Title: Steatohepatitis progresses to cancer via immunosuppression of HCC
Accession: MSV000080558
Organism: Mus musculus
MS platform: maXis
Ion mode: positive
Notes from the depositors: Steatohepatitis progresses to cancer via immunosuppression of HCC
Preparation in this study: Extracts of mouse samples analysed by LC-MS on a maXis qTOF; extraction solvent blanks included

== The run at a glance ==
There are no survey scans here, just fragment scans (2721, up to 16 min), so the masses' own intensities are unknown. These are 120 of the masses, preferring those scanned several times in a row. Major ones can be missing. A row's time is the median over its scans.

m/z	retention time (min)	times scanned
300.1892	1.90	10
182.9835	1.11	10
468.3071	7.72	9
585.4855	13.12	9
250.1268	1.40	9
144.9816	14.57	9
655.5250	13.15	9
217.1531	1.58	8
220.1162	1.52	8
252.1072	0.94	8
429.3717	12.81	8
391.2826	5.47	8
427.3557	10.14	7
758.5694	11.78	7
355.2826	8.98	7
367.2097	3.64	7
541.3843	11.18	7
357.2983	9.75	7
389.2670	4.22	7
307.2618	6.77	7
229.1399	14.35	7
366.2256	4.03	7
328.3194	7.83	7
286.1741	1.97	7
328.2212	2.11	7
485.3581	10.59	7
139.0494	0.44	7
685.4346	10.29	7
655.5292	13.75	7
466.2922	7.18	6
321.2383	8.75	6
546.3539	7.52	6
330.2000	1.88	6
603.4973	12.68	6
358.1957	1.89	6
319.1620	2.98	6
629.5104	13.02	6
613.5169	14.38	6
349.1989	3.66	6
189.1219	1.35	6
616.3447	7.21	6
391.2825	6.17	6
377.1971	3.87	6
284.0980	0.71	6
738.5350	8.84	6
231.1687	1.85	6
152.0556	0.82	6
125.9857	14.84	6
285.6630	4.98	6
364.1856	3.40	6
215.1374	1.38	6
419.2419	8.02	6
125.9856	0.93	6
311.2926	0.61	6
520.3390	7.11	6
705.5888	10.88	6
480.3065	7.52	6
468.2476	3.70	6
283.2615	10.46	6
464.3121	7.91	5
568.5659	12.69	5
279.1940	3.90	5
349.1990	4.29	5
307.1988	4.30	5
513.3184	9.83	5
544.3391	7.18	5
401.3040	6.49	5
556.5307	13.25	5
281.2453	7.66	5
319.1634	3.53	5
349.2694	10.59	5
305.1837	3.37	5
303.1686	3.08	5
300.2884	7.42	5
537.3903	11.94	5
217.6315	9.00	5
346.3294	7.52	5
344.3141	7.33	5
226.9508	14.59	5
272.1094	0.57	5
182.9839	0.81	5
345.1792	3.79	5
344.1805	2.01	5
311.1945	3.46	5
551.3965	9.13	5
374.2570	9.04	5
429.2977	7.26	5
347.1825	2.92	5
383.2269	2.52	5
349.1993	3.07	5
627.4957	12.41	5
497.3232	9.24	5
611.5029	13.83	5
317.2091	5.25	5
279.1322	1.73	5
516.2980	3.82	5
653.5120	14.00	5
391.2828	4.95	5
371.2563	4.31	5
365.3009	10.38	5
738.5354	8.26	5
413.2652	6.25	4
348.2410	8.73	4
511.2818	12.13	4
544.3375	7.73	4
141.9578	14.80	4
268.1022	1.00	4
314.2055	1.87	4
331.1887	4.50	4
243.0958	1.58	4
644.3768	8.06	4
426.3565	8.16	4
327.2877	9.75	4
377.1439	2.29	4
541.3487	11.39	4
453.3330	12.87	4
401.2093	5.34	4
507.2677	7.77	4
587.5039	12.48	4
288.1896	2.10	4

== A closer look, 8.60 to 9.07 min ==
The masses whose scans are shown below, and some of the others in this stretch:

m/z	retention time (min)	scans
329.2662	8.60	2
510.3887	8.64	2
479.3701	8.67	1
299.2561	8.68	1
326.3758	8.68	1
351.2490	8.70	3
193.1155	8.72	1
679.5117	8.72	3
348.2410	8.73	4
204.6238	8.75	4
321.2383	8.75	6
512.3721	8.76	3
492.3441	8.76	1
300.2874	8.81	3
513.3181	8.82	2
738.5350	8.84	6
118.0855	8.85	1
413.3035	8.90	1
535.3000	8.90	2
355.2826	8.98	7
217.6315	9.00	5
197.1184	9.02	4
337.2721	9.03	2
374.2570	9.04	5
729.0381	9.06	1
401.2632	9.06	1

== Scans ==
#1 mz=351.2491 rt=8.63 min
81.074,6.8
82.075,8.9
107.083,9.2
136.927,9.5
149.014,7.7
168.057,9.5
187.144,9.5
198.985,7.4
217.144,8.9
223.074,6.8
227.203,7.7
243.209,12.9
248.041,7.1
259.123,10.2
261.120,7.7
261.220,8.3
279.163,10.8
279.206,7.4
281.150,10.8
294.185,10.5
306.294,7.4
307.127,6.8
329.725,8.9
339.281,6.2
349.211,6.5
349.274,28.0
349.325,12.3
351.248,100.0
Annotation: Tentative composition C19H36NaO4+. Another ion of the same compound would help confirm this.

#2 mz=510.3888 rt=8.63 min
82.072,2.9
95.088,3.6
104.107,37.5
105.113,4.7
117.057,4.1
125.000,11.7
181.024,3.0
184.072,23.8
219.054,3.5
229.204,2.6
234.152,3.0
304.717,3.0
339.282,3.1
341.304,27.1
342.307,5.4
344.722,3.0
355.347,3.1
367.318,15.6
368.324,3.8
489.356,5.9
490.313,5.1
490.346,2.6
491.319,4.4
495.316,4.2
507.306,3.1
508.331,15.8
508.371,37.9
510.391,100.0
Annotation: Composition C26H57NO6P+; not identified further. Class: Glycerophospholipids.
Peak assignments: m/z 104.107 C5H14NO+; m/z 125.000 C2H6O4P+; m/z 181.024 C5H10O5P+; m/z 184.072 C5H15NO4P+; m/z 341.304 C21H41O3+; m/z 367.318 C23H43O3+; m/z 510.391 precursor

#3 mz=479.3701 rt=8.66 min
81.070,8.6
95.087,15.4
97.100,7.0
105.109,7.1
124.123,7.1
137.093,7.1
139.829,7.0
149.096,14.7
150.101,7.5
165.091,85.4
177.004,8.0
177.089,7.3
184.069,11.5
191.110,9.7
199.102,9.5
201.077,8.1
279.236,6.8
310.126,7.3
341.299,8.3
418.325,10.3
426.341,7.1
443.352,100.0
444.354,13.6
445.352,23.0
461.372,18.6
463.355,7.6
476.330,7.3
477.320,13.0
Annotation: Tentative composition C29H51O5+.
Peak assignments: m/z 81.070 C6H9+; m/z 95.087 C7H11+; m/z 97.100 C7H13+; m/z 149.096 C10H13O+; m/z 165.091 C10H13O2+; m/z 177.089 C11H13O2+; m/z 443.352 C29H47O3+

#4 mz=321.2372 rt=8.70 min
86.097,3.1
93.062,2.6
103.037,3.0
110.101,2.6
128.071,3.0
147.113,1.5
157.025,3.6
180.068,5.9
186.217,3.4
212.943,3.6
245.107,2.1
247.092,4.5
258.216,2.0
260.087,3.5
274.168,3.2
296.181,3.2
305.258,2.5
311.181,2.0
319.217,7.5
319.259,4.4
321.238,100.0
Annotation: By mass alone: 103.037 C4H7O3+, 86.097 C5H12N+. Possible markers: 86.097 (leucine or isoleucine immonium).

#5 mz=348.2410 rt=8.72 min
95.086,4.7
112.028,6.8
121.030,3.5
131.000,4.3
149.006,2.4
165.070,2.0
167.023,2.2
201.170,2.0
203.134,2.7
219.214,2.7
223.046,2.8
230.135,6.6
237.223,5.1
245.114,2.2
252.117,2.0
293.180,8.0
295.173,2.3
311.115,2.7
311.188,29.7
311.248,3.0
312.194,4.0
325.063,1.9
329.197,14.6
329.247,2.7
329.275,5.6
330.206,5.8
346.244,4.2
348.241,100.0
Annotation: By mass alone: 95.086 C7H11+.

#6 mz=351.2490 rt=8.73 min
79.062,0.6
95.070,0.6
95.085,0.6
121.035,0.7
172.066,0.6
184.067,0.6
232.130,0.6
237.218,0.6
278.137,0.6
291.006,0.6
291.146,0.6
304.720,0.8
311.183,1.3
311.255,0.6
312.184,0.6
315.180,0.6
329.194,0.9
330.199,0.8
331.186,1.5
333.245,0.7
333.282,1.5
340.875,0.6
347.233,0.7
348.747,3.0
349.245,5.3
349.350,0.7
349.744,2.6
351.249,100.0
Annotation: Composition C19H36NaO4+; not identified further. Another ion of the same compound would help confirm this.

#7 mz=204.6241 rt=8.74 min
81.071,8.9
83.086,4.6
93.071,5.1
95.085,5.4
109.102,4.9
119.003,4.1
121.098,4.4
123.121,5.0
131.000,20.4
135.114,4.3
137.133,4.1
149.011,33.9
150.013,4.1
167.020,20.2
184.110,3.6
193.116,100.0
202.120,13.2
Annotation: No annotation.

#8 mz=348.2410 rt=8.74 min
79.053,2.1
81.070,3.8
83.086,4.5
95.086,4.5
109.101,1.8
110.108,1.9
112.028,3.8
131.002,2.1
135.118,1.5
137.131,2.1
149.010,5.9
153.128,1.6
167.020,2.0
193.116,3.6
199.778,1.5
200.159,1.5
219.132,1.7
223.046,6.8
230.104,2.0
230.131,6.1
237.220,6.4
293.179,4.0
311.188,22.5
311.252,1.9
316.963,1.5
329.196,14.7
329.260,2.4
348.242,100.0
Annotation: By mass alone: 153.128 C10H17O+, 95.086 C7H11+, 83.086 C6H11+, 81.070 C6H9+.

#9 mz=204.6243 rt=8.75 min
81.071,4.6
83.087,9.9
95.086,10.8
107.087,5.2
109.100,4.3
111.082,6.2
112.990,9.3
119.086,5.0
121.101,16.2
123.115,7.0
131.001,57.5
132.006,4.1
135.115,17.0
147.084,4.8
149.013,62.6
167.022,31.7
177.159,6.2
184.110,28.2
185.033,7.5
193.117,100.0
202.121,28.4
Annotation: No annotation.

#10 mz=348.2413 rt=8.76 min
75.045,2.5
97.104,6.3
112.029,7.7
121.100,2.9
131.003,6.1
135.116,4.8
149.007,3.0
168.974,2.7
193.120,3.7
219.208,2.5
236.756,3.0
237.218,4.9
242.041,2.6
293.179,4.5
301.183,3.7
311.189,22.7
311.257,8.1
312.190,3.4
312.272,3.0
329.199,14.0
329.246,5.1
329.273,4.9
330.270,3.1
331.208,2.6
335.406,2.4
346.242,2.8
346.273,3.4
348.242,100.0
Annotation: By mass alone: 75.045 C3H7O2+.

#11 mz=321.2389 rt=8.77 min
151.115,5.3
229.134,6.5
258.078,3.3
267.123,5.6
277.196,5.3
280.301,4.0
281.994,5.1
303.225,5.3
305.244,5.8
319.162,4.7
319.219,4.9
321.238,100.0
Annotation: Tentative composition C20H33O3+. This scan alone may not settle the call.

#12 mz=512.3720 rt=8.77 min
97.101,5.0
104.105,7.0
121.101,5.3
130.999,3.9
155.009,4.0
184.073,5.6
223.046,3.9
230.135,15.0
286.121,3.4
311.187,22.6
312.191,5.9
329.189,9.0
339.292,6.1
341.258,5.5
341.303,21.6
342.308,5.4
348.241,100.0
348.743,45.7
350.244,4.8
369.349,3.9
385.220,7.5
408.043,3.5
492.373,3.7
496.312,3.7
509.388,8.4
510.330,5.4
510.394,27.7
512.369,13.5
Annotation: By mass alone: 121.101 C9H13+, 104.105 C5H14NO+, 97.101 C7H13+.

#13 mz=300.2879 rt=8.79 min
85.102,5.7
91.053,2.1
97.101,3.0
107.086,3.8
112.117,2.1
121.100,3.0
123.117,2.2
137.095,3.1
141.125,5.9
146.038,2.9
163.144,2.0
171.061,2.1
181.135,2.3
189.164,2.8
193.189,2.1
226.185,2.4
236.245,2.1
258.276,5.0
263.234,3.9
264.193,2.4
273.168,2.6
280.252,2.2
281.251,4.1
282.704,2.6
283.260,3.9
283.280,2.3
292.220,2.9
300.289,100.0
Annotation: Tentative composition C18H38NO2+.

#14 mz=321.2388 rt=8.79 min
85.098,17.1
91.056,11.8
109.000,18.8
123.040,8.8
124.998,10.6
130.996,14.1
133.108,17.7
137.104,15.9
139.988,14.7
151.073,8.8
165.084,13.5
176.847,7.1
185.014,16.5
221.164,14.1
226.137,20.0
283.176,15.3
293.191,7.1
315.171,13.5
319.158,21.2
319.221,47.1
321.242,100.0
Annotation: Tentative composition C20H33O3+. This scan alone may not settle the call. Some main peaks are unassigned, so the spectrum may be mixed.

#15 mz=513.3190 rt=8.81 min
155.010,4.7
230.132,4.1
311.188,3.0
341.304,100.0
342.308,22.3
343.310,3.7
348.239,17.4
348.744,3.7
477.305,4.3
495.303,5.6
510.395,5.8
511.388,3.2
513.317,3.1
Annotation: Likely the lipid LPG 18:0 (C24H49O9P, [M+H]+).
Peak assignments: m/z 155.010 C3H8O5P+; m/z 341.304 C21H41O3+; m/z 495.303 C24H48O8P+; m/z 513.317 precursor

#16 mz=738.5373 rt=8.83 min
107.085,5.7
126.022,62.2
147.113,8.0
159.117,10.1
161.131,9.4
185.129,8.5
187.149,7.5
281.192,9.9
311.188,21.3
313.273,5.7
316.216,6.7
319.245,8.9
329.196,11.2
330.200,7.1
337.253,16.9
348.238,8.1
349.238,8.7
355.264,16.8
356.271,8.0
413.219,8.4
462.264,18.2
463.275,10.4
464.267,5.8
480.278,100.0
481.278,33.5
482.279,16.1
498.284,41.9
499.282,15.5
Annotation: Tentative composition C42H77NO7P+. Another ion of the same compound would help confirm this.
Peak assignments: m/z 107.085 C8H11+; m/z 159.117 C12H15+; m/z 161.131 C12H17+; m/z 187.149 C14H19+; m/z 313.273 C19H37O3+; m/z 355.264 C24H35O2+; m/z 462.264 C22H41NO7P+; m/z 463.275 C23H44O7P+; m/z 499.282 C26H44O7P+

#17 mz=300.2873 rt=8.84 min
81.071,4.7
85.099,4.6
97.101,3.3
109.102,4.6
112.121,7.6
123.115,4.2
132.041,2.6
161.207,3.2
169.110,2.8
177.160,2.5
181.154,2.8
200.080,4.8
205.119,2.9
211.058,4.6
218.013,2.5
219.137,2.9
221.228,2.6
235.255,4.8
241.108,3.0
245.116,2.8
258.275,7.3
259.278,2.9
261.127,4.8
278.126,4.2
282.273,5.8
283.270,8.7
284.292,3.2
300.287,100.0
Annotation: Tentative composition C18H38NO2+.

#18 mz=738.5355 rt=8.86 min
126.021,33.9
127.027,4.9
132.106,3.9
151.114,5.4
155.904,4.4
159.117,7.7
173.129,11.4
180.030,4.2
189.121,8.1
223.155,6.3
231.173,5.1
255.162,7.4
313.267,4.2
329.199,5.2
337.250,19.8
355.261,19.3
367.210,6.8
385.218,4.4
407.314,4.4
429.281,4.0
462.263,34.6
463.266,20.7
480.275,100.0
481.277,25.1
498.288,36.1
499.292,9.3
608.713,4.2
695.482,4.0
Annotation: Tentative composition C42H77NO7P+. Another ion of the same compound would help confirm this. Some main peaks are unassigned, so the spectrum may be mixed.

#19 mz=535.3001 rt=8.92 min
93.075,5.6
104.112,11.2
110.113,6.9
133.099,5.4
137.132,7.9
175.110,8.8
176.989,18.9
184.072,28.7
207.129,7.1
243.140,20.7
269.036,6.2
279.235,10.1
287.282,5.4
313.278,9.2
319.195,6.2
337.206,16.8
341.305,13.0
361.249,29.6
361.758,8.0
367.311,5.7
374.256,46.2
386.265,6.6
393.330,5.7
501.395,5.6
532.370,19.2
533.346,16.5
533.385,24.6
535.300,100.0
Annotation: Elutes with scan 15, and together they fit one molecule, C24H49O9P, as [M+H]+ there and [M+Na]+ here. Going by this scan only: Unassigned.

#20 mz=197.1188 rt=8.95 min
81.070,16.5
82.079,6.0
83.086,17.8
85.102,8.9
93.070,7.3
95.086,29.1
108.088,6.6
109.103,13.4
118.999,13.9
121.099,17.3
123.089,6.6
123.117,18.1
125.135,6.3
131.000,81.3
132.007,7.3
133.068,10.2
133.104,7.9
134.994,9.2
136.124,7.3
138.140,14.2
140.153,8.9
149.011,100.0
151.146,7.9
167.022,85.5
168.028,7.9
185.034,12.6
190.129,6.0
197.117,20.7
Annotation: By mass alone: 95.086 C7H11+, 85.102 C6H13+, 83.086 C6H11+.

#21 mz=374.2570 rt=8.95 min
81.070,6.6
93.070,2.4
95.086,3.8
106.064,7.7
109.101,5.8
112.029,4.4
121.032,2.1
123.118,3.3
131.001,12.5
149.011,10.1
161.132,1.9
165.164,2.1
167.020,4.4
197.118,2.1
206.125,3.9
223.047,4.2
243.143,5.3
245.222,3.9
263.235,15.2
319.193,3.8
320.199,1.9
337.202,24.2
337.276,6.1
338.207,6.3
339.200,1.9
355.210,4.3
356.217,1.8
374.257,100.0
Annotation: By mass alone: 165.164 C12H21+, 123.118 C9H15+, 95.086 C7H11+, 93.070 C7H9+, 81.070 C6H9+.

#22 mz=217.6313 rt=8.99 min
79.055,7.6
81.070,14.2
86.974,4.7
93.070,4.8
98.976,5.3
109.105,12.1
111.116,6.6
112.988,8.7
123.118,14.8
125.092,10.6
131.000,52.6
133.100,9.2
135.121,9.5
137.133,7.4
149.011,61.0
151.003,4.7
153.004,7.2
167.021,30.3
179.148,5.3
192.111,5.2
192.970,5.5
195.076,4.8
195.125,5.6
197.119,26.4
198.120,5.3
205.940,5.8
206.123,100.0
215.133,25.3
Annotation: Unknown.

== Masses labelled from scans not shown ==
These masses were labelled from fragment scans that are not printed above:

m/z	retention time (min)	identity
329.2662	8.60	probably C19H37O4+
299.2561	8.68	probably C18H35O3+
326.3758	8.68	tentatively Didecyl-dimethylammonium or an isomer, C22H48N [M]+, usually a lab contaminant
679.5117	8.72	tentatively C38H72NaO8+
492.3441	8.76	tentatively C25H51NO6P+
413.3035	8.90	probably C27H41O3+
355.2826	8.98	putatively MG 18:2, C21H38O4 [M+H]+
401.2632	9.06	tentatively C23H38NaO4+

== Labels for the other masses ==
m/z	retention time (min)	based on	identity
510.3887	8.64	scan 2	C26H57NO6P+
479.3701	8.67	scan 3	tentatively C29H51O5+
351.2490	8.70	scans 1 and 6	tentatively C19H36NaO4+
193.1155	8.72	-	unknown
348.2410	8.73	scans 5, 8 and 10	unknown
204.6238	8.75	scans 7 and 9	unknown
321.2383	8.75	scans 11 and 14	tentatively C20H33O3+
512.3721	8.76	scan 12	unknown
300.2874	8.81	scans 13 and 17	tentatively C18H38NO2+
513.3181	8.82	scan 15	likely LPG 18:0, C24H49O9P [M+H]+
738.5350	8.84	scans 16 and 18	tentatively C42H77NO7P+
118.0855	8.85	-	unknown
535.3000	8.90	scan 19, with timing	probably [M+Na]+ of the molecule that gives 513.3181 (likely LPG 18:0)
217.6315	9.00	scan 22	unknown
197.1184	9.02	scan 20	unknown
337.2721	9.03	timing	probably [M+H-H2O]+ of the molecule that gives 355.2826 (putatively MG 18:2)
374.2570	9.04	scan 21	unknown
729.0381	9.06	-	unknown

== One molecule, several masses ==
- At 8.82 min, 2 masses probably come from one molecule, likely LPG 18:0 (C24H49O9P): 513.3181 [M+H]+ and 535.3000 [M+Na]+.
- At 8.98 min, 2 masses probably come from one molecule, putatively MG 18:2 (C21H38O4): 355.2826 [M+H]+ and 337.2721 [M+H-H2O]+.